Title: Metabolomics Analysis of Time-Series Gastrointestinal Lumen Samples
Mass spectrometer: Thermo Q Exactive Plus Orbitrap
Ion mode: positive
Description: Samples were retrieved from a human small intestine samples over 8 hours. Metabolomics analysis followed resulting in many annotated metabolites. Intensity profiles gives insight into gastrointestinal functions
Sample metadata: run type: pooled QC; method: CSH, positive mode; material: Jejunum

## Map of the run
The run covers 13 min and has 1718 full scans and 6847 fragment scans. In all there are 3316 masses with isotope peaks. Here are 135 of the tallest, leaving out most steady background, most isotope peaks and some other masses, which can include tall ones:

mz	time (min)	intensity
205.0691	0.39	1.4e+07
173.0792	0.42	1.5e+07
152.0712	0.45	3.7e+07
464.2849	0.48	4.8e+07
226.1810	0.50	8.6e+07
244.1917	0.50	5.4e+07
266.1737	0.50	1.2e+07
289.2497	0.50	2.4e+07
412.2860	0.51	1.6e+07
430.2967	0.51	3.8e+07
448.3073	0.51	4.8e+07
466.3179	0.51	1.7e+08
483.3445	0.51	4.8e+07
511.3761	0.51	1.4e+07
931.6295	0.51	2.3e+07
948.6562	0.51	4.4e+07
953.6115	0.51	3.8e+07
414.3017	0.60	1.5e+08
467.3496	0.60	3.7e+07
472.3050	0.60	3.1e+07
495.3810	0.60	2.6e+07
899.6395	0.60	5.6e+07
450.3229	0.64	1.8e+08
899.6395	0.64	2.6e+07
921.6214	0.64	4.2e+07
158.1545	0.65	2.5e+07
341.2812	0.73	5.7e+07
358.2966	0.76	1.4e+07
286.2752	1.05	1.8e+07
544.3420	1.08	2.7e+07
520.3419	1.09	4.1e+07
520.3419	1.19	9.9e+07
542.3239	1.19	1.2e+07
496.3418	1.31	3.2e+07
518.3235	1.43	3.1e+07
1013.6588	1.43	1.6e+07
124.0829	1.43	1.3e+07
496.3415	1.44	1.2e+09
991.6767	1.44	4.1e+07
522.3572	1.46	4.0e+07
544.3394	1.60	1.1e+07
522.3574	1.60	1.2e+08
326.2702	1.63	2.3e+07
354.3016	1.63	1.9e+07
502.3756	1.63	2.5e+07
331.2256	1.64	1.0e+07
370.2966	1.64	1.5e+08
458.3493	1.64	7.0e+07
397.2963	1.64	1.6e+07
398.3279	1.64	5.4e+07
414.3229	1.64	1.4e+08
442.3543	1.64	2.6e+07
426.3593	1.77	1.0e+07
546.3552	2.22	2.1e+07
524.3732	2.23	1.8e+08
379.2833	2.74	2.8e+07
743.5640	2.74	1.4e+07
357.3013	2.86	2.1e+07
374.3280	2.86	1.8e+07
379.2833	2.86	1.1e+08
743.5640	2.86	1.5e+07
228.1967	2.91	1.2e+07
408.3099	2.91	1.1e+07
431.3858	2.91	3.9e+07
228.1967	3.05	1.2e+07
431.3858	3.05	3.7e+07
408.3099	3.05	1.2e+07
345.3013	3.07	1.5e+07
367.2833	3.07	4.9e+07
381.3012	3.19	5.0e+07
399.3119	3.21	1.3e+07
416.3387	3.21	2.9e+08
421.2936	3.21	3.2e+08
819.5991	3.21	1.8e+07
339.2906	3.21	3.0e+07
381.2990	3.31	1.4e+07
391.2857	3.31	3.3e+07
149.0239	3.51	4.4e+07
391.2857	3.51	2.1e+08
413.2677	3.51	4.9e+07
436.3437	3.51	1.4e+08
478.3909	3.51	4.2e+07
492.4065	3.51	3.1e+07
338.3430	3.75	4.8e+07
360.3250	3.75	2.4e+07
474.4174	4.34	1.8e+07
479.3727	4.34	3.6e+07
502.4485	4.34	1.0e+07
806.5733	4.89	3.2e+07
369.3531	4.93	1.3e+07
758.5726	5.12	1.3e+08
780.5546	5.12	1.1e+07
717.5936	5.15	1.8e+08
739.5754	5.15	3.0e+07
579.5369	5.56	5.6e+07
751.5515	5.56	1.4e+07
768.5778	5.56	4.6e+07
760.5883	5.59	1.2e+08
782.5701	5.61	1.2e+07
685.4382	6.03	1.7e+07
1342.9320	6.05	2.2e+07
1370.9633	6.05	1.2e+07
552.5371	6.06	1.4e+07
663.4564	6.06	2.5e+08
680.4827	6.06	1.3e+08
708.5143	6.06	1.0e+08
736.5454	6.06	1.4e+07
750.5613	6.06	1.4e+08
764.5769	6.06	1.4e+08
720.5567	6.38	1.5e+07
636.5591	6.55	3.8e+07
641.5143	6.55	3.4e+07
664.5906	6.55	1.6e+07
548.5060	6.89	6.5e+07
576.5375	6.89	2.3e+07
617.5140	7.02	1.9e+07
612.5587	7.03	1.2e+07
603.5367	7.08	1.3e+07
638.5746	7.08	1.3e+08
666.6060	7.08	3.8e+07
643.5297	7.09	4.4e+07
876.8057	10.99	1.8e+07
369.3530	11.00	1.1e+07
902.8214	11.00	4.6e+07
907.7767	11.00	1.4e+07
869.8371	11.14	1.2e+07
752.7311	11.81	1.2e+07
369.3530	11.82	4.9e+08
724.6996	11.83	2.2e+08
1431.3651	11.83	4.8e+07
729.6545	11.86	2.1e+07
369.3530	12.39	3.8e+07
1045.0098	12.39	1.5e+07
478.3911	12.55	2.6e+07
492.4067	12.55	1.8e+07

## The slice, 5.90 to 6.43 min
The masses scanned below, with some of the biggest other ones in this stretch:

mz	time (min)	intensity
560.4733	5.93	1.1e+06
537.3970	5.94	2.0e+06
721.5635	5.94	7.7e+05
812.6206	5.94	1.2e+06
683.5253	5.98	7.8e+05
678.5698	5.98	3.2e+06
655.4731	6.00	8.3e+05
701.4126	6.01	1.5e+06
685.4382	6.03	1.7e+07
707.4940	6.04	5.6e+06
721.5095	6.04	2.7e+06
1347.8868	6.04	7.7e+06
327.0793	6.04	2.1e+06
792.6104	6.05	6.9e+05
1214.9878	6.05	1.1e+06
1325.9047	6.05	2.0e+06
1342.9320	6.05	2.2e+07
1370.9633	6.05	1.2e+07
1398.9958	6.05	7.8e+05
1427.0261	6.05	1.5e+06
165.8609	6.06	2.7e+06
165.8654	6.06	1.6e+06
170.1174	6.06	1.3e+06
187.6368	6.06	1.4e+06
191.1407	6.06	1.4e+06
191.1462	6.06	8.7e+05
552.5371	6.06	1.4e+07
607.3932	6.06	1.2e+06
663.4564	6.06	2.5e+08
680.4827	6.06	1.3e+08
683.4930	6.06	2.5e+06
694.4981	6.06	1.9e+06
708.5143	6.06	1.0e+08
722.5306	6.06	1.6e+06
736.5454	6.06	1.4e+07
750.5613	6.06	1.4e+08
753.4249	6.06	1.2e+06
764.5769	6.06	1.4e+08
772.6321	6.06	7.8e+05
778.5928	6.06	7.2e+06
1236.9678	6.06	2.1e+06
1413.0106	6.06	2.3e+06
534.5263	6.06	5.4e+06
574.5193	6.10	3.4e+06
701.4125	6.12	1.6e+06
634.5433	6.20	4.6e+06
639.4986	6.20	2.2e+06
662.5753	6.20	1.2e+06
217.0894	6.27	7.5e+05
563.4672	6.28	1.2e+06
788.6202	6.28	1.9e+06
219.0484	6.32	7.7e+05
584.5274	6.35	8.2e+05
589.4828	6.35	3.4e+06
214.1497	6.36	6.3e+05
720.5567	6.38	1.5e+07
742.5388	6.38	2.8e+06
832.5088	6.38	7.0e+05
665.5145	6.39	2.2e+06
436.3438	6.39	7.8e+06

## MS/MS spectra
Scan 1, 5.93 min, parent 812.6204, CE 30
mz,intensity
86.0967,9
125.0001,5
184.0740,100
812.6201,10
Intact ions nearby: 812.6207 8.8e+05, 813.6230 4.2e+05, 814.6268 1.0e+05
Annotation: [M+H]+ of PC 38:3, C46H86NO8P. (p = 0.98).
Peak assignments:
  m/z 812.6201 precursor
  m/z 184.0740 C5H15NO4P+
  m/z 125.0001 C2H6O4P+
  m/z 86.0967 C5H12N+

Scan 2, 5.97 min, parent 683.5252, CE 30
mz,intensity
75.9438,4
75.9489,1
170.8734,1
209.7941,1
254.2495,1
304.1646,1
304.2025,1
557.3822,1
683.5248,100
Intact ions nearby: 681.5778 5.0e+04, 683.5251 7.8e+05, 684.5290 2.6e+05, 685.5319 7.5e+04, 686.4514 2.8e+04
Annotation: The ion is C41H72NaO6+. This ion alone may not settle the call.

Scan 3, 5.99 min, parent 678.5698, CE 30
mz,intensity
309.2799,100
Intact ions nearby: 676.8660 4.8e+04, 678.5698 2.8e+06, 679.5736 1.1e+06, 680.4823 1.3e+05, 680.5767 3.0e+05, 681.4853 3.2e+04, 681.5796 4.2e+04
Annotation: Likely formula C41H72O6 ([M+NH4]+, ion C41H76NO6+). (p = 0.82).
Peak assignments:
  m/z 309.2799 C20H37O2+

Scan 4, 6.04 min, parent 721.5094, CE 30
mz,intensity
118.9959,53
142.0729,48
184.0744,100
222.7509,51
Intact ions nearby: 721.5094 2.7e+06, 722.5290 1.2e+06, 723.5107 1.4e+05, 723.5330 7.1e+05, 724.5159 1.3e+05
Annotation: Best ion formula, uncertain: C44H70N2O4P+. This ion alone may not settle the call.

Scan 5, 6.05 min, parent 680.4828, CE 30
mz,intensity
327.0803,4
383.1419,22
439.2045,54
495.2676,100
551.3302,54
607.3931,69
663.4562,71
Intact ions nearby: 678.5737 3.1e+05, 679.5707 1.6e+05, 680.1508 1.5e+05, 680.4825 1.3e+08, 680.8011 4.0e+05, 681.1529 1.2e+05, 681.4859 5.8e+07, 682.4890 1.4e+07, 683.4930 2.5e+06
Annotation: [M+NH4]+ of C42H63O4P, probably Tris(2,4-di-tert-butylphenyl)phosphate, CC(C)(C)c1ccc(OP(=O)(Oc2ccc(C(C)(C)C)cc2C(C)(C)C)Oc2ccc(C(C)(C)C)cc2C(C)(C)C)c(C(C)(C)C)c1. (p = 0.72).
Peak assignments:
  m/z 663.4562 C42H64O4P+ (loss of NH3)
  m/z 607.3931 C38H56O4P+ (loss of C4H11N)
  m/z 551.3302 C34H48O4P+
  m/z 495.2676 C30H40O4P+
  m/z 439.2045 C26H32O4P+
  m/z 383.1419 C22H24O4P+
  m/z 327.0803 C18H16O4P+
Possible structures for C42H63O4P [M+NH4]+ (probability):
  0.72 Tris(2,4-di-tert-butylphenyl)phosphate, CC(C)(C)c1ccc(OP(=O)(Oc2ccc(C(C)(C)C)cc2C(C)(C)C)Oc2ccc(C(C)(C)C)cc2C(C)(C)C)c(C(C)(C)C)c1
  0.04 tris(3,5-ditert-butylphenyl) phosphate, CC(C)(C)c1cc(OP(=O)(Oc2cc(C(C)(C)C)cc(C(C)(C)C)c2)Oc2cc(C(C)(C)C)cc(C(C)(C)C)c2)cc(C(C)(C)C)c1
  0.24 something else

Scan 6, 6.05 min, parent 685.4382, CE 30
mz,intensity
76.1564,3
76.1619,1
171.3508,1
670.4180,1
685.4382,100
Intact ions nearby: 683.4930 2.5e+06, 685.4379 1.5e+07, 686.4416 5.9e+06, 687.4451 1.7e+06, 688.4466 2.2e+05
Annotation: Best ion formula, uncertain: C42H63NaO4P+. This ion alone may not settle the call.

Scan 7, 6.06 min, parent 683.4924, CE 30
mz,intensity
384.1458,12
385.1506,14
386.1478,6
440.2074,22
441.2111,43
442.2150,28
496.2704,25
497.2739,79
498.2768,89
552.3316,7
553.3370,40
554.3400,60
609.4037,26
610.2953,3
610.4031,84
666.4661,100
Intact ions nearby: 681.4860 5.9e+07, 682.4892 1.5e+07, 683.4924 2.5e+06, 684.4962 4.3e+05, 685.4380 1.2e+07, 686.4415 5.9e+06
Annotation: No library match. Formula candidates: C43H63N4O3+ 0.37. Losses from the precursor: NH3 to 666.4661.

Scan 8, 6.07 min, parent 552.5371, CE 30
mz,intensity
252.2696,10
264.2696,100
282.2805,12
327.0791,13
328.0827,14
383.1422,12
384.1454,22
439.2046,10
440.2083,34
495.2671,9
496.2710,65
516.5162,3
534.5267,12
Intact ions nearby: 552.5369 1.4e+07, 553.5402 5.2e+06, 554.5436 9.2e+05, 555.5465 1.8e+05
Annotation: Lipid: Cer 18:1;O2/17:0 (C35H69NO3, [M+H]+).
Peak assignments:
  m/z 534.5267 C35H68NO2+ (loss of H2O)
  m/z 282.2805 C18H36NO+
  m/z 264.2696 C18H34N+
  m/z 252.2696 C17H34N+

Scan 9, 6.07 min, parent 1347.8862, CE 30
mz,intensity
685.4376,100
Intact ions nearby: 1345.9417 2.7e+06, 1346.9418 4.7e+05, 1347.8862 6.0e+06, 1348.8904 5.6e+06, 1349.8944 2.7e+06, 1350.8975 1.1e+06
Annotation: Comes out with scan 5, and together they fit one molecule, C42H63O4P, as [M+NH4]+ there and [2M+Na]+ here. So this ion is probably C84H126NaO8P2+.

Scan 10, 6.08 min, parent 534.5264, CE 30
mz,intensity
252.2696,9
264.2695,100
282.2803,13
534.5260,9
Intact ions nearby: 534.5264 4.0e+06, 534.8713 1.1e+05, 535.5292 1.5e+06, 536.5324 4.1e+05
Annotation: Appears at about the same time as scan 8, and the two masses fit one molecule, C35H69NO3, as [M+H]+ there and [M+H-H2O]+ here. Lipid: Cer 18:1;O2/17:0 (C35H69NO3, [M+H-H2O]+).
Peak assignments:
  m/z 534.5260 precursor
  m/z 282.2803 C18H36NO+
  m/z 264.2695 C18H34N+
  m/z 252.2696 C17H34N+

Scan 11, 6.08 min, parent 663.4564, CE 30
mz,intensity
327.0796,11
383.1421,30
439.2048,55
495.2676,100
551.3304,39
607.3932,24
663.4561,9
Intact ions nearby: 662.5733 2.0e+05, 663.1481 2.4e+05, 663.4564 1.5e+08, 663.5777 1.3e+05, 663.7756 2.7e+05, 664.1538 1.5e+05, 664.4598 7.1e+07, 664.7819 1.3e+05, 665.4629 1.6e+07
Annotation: Elutes with scan 5, and the two masses fit one molecule, C42H63O4P, as [M+NH4]+ there and [M+H]+ here. Level 2: Tris(2,4-di-tert-butylphenyl)phosphate | C42H63O4P | [M+H]+ | CC(C)(C)c1ccc(OP(=O)(Oc2ccc(C(C)(C)C)cc2C(C)(C)C)Oc2ccc(C(C)(C)C)cc2C(C)(C)C)c(C(C)(C)C)c1.
Peak assignments:
  m/z 663.4561 precursor
  m/z 607.3932 C38H56O4P+ (loss of C4H8)
  m/z 551.3304 C34H48O4P+
  m/z 495.2676 C30H40O4P+
  m/z 439.2048 C26H32O4P+
  m/z 383.1421 C22H24O4P+

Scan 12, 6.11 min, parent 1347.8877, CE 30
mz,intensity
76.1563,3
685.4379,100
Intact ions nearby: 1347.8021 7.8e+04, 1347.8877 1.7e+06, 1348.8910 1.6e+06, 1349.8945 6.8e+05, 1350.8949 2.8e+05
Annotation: Comes out with scan 5, and the two masses fit one molecule, C42H63O4P, as [M+NH4]+ there and [2M+Na]+ here. So this ion is probably C84H126NaO8P2+.

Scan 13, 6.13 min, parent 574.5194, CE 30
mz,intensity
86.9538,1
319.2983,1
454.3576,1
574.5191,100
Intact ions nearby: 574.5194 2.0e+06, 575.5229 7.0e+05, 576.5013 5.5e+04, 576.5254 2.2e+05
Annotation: The ion is C35H69NNaO3+. This ion alone may not settle the call.

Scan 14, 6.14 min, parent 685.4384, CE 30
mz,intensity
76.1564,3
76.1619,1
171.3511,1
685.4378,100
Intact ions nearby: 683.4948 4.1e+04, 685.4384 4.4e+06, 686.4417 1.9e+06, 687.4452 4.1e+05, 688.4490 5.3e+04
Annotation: Best ion formula, uncertain: C42H63NaO4P+. This ion alone may not settle the call.

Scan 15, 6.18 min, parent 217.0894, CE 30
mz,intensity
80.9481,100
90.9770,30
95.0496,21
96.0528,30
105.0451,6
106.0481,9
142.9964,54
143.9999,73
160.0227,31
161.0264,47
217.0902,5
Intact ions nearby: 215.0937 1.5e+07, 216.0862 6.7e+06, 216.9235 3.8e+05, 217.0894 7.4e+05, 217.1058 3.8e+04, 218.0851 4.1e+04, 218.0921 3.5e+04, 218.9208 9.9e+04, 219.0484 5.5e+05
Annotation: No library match. No formula scored well. Losses from the precursor: C4H8 to 161.0264. Small ions: 95.0496 C6H7O+.

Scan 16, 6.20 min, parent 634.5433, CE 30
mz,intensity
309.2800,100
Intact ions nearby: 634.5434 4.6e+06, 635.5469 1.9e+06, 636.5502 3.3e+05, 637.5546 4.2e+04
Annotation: Likely formula C39H68O5 ([M+NH4]+, ion C39H72NO5+). (p = 0.83).
Peak assignments:
  m/z 309.2800 C20H37O2+
Possible structures for C39H68O5 [M+NH4]+ (probability):
  0.15 CCCCCCCCC=CCCCCCCCC(=O)OCCOCCOCCOc1ccc(CCCCCCCCC)cc1 (in silico)
  0.85 something else

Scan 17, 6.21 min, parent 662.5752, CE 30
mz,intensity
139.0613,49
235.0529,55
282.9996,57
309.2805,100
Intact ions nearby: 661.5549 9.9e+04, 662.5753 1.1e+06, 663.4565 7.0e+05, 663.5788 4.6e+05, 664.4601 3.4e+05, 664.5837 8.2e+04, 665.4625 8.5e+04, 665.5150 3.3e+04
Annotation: Best ion formula, uncertain: C41H76NO5+.
Peak assignments:
  m/z 309.2805 C20H37O2+
  m/z 139.0613 C4H11O5+

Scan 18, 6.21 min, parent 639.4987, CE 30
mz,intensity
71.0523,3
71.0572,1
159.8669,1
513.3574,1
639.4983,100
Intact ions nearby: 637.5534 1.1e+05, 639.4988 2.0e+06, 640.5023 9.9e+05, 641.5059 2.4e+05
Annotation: Elutes with scan 16, and together they fit one molecule, C39H68O5, as [M+NH4]+ there and [M+Na]+ here. The ion is then C39H68NaO5+.

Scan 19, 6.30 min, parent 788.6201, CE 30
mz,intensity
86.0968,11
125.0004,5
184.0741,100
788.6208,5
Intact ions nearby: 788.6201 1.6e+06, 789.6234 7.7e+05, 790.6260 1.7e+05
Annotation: [M+H]+ of PC 36:1, C44H86NO8P. (p = 0.96).
Peak assignments:
  m/z 788.6208 precursor
  m/z 184.0741 C5H15NO4P+
  m/z 125.0004 C2H6O4P+
  m/z 86.0968 C5H12N+

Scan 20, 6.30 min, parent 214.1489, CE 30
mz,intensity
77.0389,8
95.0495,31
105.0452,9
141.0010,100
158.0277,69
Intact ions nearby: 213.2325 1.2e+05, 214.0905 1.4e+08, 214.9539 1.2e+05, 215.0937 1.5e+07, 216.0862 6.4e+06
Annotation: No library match. No formula scored well. The spectrum may be mixed.

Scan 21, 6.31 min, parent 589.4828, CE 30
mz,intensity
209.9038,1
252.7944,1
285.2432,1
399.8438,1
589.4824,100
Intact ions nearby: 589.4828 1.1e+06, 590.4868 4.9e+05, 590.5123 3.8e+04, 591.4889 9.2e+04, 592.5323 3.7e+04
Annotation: Best ion formula, uncertain: C35H66NaO5+. This scan alone may not settle the call.

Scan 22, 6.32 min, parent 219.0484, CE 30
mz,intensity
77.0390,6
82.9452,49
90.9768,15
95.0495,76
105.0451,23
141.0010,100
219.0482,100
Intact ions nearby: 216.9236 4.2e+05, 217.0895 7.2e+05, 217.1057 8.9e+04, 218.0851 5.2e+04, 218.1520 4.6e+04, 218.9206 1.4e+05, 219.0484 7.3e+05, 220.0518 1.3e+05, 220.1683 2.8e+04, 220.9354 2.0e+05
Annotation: [M+H]+ of C12H10O2S, probably Diphenylsulfone, O=S(=O)(c1ccccc1)c1ccccc1. (p = 0.87). Likely class: Benzene and substituted derivatives.
Peak assignments:
  m/z 219.0482 precursor
  m/z 141.0010 C6H5O2S+ (piece *S(=O)(=O)c1ccccc1)
  m/z 95.0495 C6H7O+
  m/z 77.0390 C6H5+ phenyl
Possible structures for C12H10O2S [M+H]+ (probability):
  0.87 Diphenylsulfone, O=S(=O)(c1ccccc1)c1ccccc1
  0.13 something else

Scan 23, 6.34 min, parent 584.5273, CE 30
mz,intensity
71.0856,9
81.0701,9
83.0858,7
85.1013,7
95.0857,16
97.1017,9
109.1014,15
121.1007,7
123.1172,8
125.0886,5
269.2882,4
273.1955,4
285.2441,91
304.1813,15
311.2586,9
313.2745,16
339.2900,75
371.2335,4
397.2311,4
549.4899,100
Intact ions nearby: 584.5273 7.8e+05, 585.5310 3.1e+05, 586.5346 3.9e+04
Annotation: DG 14:0_18:1, C35H66O5, [M+NH4]+; diacylglycerol by its class-specific fragments. Double-bond positions are not determined.
Peak assignments:
  m/z 549.4899 C35H65O4+ (loss of H2O + NH3)
  m/z 339.2900 C21H39O3+
  m/z 313.2745 C19H37O3+
  m/z 311.2586 C19H35O3+
  m/z 285.2441 C17H33O3+
  m/z 123.1172 C9H15+
  m/z 121.1007 C9H13+
  m/z 109.1014 C8H13+
  m/z 97.1017 C7H13+
  m/z 95.0857 C7H11+
  m/z 85.1013 C6H13+
  m/z 83.0858 C6H11+
  m/z 81.0701 C6H9+
  m/z 71.0856 C5H11+

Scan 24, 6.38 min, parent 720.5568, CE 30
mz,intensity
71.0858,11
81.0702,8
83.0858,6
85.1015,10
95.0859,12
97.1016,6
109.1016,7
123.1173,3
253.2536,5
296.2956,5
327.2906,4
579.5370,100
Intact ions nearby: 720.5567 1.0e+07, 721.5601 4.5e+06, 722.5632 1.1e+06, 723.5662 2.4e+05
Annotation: [M+H]+ of PE 34:0, C39H78NO8P (rule-based lipid annotation).
Peak assignments:
  m/z 579.5370 C37H71O4+
  m/z 296.2956 C19H38NO+
  m/z 253.2536 C17H33O+
  m/z 109.1016 C8H13+
  m/z 97.1016 C7H13+
  m/z 95.0859 C7H11+
  m/z 85.1015 C6H13+
  m/z 83.0858 C6H11+
  m/z 81.0702 C6H9+
  m/z 71.0858 C5H11+

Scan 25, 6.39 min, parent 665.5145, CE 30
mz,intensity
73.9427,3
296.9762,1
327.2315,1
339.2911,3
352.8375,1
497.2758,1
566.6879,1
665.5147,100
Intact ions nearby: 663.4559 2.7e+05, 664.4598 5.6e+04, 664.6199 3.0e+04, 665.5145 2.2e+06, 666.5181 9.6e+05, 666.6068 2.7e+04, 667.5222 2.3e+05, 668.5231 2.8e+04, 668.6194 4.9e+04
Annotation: Best ion formula, uncertain: C41H70NaO5+.

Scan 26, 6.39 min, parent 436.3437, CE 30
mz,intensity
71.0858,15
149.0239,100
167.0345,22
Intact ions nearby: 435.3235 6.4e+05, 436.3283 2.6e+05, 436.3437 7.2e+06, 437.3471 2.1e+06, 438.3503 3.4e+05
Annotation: Likely formula C26H42O4 ([M+NH4]+, ion C26H46NO4+). (p = 0.93).
Peak assignments:
  m/z 167.0345 C8H7O4+
  m/z 149.0239 C8H5O3+
  m/z 71.0858 C5H11+
Possible structures for C26H42O4 [M+NH4]+ (probability):
  0.11 Dinonyl phthalate, CCCCCCCCCOC(=O)c1ccccc1C(=O)OCCCCCCCCC
  0.05 Octyl decyl phthalate, CCCCCCCCCCOC(=O)c1ccccc1C(=O)OCCCCCCCC
  0.04 1-O-heptyl 2-O-undecyl benzene-1,2-dicarboxylate, CCCCCCCCCCCOC(=O)c1ccccc1C(=O)OCCCCCCC
  0.03 bis(2-ethylheptyl) benzene-1,2-dicarboxylate, CCCCCC(CC)COC(=O)c1ccccc1C(=O)OCC(CC)CCCCC
  0.77 something else

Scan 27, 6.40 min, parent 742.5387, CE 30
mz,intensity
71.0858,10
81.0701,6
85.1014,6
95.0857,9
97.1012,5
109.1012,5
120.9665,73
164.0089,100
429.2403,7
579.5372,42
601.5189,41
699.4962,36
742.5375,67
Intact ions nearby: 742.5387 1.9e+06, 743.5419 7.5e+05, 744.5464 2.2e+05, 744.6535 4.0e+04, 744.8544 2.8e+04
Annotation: Elutes with scan 24, and together they fit one molecule, C39H78NO8P, as [M+H]+ there and [M+Na]+ here. A weak lead: PE 34:0, C39H78NO8P, [M+Na]+. (p = 0.59).
Peak assignments:
  m/z 742.5375 precursor
  m/z 699.4962 C37H73NaO8P+ (loss of C2H5N)
  m/z 601.5189 C37H70NaO4+
  m/z 579.5372 C37H71O4+
  m/z 429.2403 C20H39NaO6P+
  m/z 164.0089 C2H8NNaO4P+
  m/z 109.1012 C8H13+
  m/z 97.1012 C7H13+
  m/z 95.0857 C7H11+
  m/z 85.1014 C6H13+
  m/z 81.0701 C6H9+
  m/z 71.0858 C5H11+

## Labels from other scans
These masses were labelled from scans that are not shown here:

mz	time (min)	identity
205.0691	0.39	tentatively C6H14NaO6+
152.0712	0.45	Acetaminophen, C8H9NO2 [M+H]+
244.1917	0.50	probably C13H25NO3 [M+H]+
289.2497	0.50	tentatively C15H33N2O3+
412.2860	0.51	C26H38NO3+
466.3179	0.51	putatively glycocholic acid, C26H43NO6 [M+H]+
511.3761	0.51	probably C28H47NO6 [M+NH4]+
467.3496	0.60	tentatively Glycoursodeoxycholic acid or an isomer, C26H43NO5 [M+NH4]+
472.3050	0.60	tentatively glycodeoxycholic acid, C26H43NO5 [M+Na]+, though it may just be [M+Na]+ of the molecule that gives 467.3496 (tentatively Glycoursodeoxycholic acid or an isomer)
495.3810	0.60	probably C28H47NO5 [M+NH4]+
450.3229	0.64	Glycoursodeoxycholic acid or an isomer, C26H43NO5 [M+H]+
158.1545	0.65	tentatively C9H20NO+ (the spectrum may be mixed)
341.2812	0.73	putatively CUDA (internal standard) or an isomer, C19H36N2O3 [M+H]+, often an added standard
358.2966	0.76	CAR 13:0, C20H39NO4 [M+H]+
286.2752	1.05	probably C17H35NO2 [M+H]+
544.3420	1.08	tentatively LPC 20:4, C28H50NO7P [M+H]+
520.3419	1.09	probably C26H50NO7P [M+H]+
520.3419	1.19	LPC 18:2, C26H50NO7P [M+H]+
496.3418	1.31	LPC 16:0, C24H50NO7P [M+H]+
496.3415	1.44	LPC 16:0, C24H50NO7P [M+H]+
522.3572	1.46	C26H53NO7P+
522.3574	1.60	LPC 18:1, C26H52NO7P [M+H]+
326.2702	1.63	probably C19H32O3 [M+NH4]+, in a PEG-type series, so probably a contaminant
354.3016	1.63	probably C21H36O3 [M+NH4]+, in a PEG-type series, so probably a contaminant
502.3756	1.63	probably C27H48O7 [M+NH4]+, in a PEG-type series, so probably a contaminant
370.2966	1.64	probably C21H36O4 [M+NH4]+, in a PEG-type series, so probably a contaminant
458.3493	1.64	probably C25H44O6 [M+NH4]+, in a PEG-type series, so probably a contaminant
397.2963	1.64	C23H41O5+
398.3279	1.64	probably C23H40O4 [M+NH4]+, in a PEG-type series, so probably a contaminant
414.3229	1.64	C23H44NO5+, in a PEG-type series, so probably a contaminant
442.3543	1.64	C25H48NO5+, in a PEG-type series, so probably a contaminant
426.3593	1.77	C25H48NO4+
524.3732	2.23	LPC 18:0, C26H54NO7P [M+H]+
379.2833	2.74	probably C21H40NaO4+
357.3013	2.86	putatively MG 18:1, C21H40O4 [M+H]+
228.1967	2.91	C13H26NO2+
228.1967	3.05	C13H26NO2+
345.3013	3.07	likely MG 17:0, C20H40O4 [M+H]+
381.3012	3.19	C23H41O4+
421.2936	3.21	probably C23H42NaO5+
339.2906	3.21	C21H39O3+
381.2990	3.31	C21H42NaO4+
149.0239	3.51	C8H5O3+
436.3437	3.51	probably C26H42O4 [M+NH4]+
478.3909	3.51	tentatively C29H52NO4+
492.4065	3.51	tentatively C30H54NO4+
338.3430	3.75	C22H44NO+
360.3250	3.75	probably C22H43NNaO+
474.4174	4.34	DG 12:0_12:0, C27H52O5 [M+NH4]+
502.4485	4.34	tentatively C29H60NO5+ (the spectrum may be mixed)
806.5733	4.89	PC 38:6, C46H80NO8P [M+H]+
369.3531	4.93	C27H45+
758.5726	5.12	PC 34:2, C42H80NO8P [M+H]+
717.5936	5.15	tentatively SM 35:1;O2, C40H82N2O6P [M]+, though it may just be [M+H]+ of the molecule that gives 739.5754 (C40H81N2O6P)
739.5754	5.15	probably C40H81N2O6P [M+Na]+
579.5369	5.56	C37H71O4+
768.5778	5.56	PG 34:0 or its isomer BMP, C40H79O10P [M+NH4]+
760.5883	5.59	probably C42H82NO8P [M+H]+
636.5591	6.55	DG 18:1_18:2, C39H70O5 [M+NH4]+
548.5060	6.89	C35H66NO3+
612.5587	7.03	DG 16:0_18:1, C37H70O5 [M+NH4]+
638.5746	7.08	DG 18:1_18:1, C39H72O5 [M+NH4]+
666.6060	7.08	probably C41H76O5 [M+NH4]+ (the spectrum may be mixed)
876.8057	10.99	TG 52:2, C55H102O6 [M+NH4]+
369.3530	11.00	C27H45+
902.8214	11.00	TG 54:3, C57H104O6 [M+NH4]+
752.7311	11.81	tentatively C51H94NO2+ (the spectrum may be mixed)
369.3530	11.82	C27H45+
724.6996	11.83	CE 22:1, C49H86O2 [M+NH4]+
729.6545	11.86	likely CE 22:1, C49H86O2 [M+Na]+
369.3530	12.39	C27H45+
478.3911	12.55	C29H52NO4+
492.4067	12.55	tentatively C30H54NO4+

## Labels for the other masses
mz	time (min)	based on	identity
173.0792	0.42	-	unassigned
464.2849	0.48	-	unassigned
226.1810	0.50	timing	probably [M+H-H2O]+ of the molecule that gives 244.1917 (C13H25NO3)
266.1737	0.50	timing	probably [M+Na]+ of the molecule that gives 244.1917 (C13H25NO3)
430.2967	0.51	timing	probably [M+H-2H2O]+ of the molecule that gives 466.3179 (putatively glycocholic acid)
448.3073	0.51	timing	probably [M+H-H2O]+ of the molecule that gives 466.3179 (putatively glycocholic acid)
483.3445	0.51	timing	probably [M+NH4]+ of the molecule that gives 466.3179 (putatively glycocholic acid)
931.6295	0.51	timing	probably [2M+H]+ of the molecule that gives 466.3179 (putatively glycocholic acid)
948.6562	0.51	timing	probably [2M+NH4]+ of the molecule that gives 466.3179 (putatively glycocholic acid)
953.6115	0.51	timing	probably [2M+Na]+ of the molecule that gives 466.3179 (putatively glycocholic acid)
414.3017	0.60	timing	probably [M+H-2H2O]+ of the molecule that gives 467.3496 (tentatively Glycoursodeoxycholic acid or an isomer)
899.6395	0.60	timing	probably [2M+H]+ of the molecule that gives 467.3496 (tentatively Glycoursodeoxycholic acid or an isomer)
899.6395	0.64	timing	probably [2M+H]+ of the molecule that gives 450.3229 (Glycoursodeoxycholic acid or an isomer)
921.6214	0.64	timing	probably [2M+Na]+ of the molecule that gives 450.3229 (Glycoursodeoxycholic acid or an isomer)
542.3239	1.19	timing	probably [M+Na]+ of the molecule that gives 520.3419 (LPC 18:2)
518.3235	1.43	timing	probably [M+Na]+ of the molecule that gives 496.3415 (LPC 16:0)
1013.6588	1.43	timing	probably [2M+Na]+ of the molecule that gives 496.3415 (LPC 16:0)
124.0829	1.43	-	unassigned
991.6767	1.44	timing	probably [2M+H]+ of the molecule that gives 496.3415 (LPC 16:0)
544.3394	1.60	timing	probably [M+Na]+ of the molecule that gives 522.3574 (LPC 18:1)
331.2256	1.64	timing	probably [M+Na]+ of the molecule that gives 326.2702 (C19H32O3), in a PEG-type series, so probably a contaminant
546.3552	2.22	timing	probably [M+Na]+ of the molecule that gives 524.3732 (LPC 18:0)
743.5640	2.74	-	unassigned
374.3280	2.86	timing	probably [M+NH4]+ of the molecule that gives 357.3013 (putatively MG 18:1)
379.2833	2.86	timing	probably [M+Na]+ of the molecule that gives 357.3013 (putatively MG 18:1)
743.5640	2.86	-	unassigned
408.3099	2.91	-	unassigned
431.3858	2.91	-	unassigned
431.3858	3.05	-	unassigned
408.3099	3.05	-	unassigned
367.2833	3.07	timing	probably [M+Na]+ of the molecule that gives 345.3013 (likely MG 17:0)
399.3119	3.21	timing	probably [M+H]+ of the molecule that gives 421.2936 (C23H42O5)
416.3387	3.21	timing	probably [M+NH4]+ of the molecule that gives 421.2936 (C23H42O5)
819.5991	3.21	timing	probably [2M+Na]+ of the molecule that gives 421.2936 (C23H42O5)
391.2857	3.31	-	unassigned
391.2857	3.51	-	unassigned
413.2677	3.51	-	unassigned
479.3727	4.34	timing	probably [M+Na]+ of the molecule that gives 474.4174 (DG 12:0_12:0)
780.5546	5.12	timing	probably [M+Na]+ of the molecule that gives 758.5726 (PC 34:2)
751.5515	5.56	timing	probably [M+H]+ of the molecule that gives 768.5778 (PG 34:0 or its isomer BMP)
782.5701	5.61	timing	probably [M+Na]+ of the molecule that gives 760.5883 (C42H82NO8P)
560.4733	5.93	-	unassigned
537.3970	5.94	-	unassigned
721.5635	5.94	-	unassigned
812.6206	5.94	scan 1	PC 38:3, C46H86NO8P [M+H]+
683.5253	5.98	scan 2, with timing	probably [M+Na]+ of the molecule that gives 678.5698 (C41H72O6)
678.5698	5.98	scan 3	probably C41H72O6 [M+NH4]+
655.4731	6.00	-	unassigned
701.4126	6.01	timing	probably [M+K]+ of the molecule that gives 685.4382 (tentatively C42H63O4P)
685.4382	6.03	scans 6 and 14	tentatively C42H63NaO4P+, which with 701.4126 fits [M+Na]+ of C42H63O4P
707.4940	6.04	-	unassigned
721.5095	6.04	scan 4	tentatively C44H70N2O4P+
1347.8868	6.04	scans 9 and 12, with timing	probably [2M+Na]+ of the molecule that gives 663.4564 (putatively Tris(2,4-di-tert-butylphenyl)phosphate), usually a lab contaminant
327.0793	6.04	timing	probably an in-source fragment of the molecule that gives 663.4564 (putatively Tris(2,4-di-tert-butylphenyl)phosphate), usually a lab contaminant
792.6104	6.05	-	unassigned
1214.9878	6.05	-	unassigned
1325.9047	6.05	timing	probably [2M+H]+ of the molecule that gives 663.4564 (putatively Tris(2,4-di-tert-butylphenyl)phosphate), usually a lab contaminant
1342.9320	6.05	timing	probably [2M+NH4]+ of the molecule that gives 663.4564 (putatively Tris(2,4-di-tert-butylphenyl)phosphate), usually a lab contaminant
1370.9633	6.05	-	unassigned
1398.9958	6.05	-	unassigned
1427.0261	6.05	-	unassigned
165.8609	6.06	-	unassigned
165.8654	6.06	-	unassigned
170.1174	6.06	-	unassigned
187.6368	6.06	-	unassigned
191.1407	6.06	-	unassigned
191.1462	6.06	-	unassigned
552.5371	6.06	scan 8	Cer 18:1;O2/17:0, C35H69NO3 [M+H]+
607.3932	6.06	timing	probably an in-source fragment of the molecule that gives 663.4564 (putatively Tris(2,4-di-tert-butylphenyl)phosphate), usually a lab contaminant
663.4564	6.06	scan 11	putatively Tris(2,4-di-tert-butylphenyl)phosphate, C42H63O4P [M+H]+, usually a lab contaminant
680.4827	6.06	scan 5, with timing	probably [M+NH4]+ of the molecule that gives 663.4564 (putatively Tris(2,4-di-tert-butylphenyl)phosphate), usually a lab contaminant
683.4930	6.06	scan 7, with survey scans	probably an isotope peak of 680.4827
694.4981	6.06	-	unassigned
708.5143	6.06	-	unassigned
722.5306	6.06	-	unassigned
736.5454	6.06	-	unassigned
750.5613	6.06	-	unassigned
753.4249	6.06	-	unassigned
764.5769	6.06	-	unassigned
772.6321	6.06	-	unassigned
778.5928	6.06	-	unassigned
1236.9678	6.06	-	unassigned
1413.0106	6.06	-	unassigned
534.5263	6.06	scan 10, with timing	probably [M+H-H2O]+ of the molecule that gives 552.5371 (Cer 18:1;O2/17:0)
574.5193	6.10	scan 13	probably C35H69NNaO3+
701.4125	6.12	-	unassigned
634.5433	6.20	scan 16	probably C39H68O5 [M+NH4]+
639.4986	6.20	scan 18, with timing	probably [M+Na]+ of the molecule that gives 634.5433 (C39H68O5)
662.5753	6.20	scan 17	tentatively C41H76NO5+
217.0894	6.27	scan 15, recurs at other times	unassigned (perhaps background, or a peak's tail)
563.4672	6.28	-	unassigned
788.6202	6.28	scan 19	PC 36:1, C44H86NO8P [M+H]+
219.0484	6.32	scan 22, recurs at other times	likely Diphenylsulfone, C12H10O2S [M+H]+, usually a lab contaminant (perhaps background, or a peak's tail)
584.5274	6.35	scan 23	DG 14:0_18:1, C35H66O5 [M+NH4]+
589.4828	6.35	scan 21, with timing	probably [M+Na]+ of the molecule that gives 584.5274 (DG 14:0_18:1)
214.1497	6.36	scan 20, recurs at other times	unassigned (perhaps background, or a peak's tail)
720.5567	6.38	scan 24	PE 34:0, C39H78NO8P [M+H]+
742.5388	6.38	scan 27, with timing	probably [M+Na]+ of the molecule that gives 720.5567 (PE 34:0)
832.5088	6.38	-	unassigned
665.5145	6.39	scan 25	tentatively C41H70NaO5+
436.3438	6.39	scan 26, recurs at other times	probably C26H42O4 [M+NH4]+ (perhaps background, or a peak's tail)
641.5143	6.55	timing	probably [M+Na]+ of the molecule that gives 636.5591 (DG 18:1_18:2)
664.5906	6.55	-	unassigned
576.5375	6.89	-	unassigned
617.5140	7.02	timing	probably [M+Na]+ of the molecule that gives 612.5587 (DG 16:0_18:1)
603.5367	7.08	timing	probably [M+H-H2O]+ of the molecule that gives 638.5746 (DG 18:1_18:1)
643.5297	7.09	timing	probably [M+Na]+ of the molecule that gives 638.5746 (DG 18:1_18:1)
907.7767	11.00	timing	probably [M+Na]+ of the molecule that gives 902.8214 (TG 54:3)
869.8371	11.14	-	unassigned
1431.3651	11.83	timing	probably [2M+NH4]+ of the molecule that gives 724.6996 (CE 22:1)
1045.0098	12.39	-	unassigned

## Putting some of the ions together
- At 0.50 min, 3 masses probably come from one molecule, C13H25NO3: 244.1917 [M+H]+, 266.1737 [M+Na]+ and 226.1810 [M+H-H2O]+.
- At 0.51 min, 7 masses probably come from one molecule, putatively glycocholic acid (C26H43NO6): 466.3179 [M+H]+, 483.3445 [M+NH4]+, 448.3073 [M+H-H2O]+, 430.2967 [M+H-2H2O]+, 931.6295 [2M+H]+, 953.6115 [2M+Na]+ and 948.6562 [2M+NH4]+.
- At 0.60 min, 3 masses probably come from one molecule, tentatively Glycoursodeoxycholic acid or an isomer (C26H43NO5): 467.3496 [M+NH4]+, 414.3017 [M+H-2H2O]+ and 899.6395 [2M+H]+.
- At 0.64 min, 3 masses probably come from one molecule, Glycoursodeoxycholic acid or an isomer (C26H43NO5): 450.3229 [M+H]+, 899.6395 [2M+H]+ and 921.6214 [2M+Na]+.
- At 1.19 min, 2 masses probably come from one molecule, LPC 18:2 (C26H50NO7P): 520.3419 [M+H]+ and 542.3239 [M+Na]+.
- At 1.44 min, 4 masses probably come from one molecule, LPC 16:0 (C24H50NO7P): 496.3415 [M+H]+, 518.3235 [M+Na]+, 991.6767 [2M+H]+ and 1013.6588 [2M+Na]+.
- At 1.60 min, 2 masses probably come from one molecule, LPC 18:1 (C26H52NO7P): 522.3574 [M+H]+ and 544.3394 [M+Na]+.
- At 1.63 min, 2 masses probably come from one molecule, C19H32O3, in a PEG-type series, so probably a contaminant: 326.2702 [M+NH4]+ and 331.2256 [M+Na]+.
- At 2.23 min, 2 masses probably come from one molecule, LPC 18:0 (C26H54NO7P): 524.3732 [M+H]+ and 546.3552 [M+Na]+.
- At 2.86 min, 3 masses probably come from one molecule, putatively MG 18:1 (C21H40O4): 357.3013 [M+H]+, 379.2833 [M+Na]+ and 374.3280 [M+NH4]+.
- At 3.07 min, 2 masses probably come from one molecule, likely MG 17:0 (C20H40O4): 345.3013 [M+H]+ and 367.2833 [M+Na]+.
- At 3.21 min, 4 masses probably come from one molecule, C23H42O5: 421.2936 [M+Na]+, 399.3119 [M+H]+, 416.3387 [M+NH4]+ and 819.5991 [2M+Na]+.
- At 4.34 min, 2 masses probably come from one molecule, DG 12:0_12:0 (C27H52O5): 474.4174 [M+NH4]+ and 479.3727 [M+Na]+.
- At 5.12 min, 2 masses probably come from one molecule, PC 34:2 (C42H80NO8P): 758.5726 [M+H]+ and 780.5546 [M+Na]+.
- At 5.56 min, 2 masses probably come from one molecule, PG 34:0 or its isomer BMP (C40H79O10P): 768.5778 [M+NH4]+ and 751.5515 [M+H]+.
- At 5.59 min, 2 masses probably come from one molecule, C42H82NO8P: 760.5883 [M+H]+ and 782.5701 [M+Na]+.
- At 5.98 min, 2 masses probably come from one molecule, C41H72O6: 678.5698 [M+NH4]+ and 683.5253 [M+Na]+.
- At 6.03 min, 2 masses probably come from one molecule, C42H63O4P: 685.4382 [M+Na]+ and 701.4126 [M+K]+.
- At 6.06 min, 7 masses probably come from one molecule, putatively Tris(2,4-di-tert-butylphenyl)phosphate (C42H63O4P), usually a lab contaminant: 663.4564 [M+H]+, 680.4827 [M+NH4]+, 1325.9047 [2M+H]+, 1347.8868 [2M+Na]+, 1342.9320 [2M+NH4]+, 327.0793 fragment and 607.3932 fragment.
- At 6.06 min, 2 masses probably come from one molecule, Cer 18:1;O2/17:0 (C35H69NO3): 552.5371 [M+H]+ and 534.5263 [M+H-H2O]+.
- At 6.20 min, 2 masses probably come from one molecule, C39H68O5: 634.5433 [M+NH4]+ and 639.4986 [M+Na]+.
- At 6.35 min, 2 masses probably come from one molecule, DG 14:0_18:1 (C35H66O5): 584.5274 [M+NH4]+ and 589.4828 [M+Na]+.
- At 6.38 min, 2 masses probably come from one molecule, PE 34:0 (C39H78NO8P): 720.5567 [M+H]+ and 742.5388 [M+Na]+.
- At 6.55 min, 2 masses probably come from one molecule, DG 18:1_18:2 (C39H70O5): 636.5591 [M+NH4]+ and 641.5143 [M+Na]+.
- At 7.03 min, 2 masses probably come from one molecule, DG 16:0_18:1 (C37H70O5): 612.5587 [M+NH4]+ and 617.5140 [M+Na]+.
- At 7.08 min, 3 masses probably come from one molecule, DG 18:1_18:1 (C39H72O5): 638.5746 [M+NH4]+, 643.5297 [M+Na]+ and 603.5367 [M+H-H2O]+.
- At 11.00 min, 2 masses probably come from one molecule, TG 54:3 (C57H104O6): 902.8214 [M+NH4]+ and 907.7767 [M+Na]+.
- At 11.83 min, 2 masses probably come from one molecule, CE 22:1 (C49H86O2): 724.6996 [M+NH4]+ and 1431.3651 [2M+NH4]+.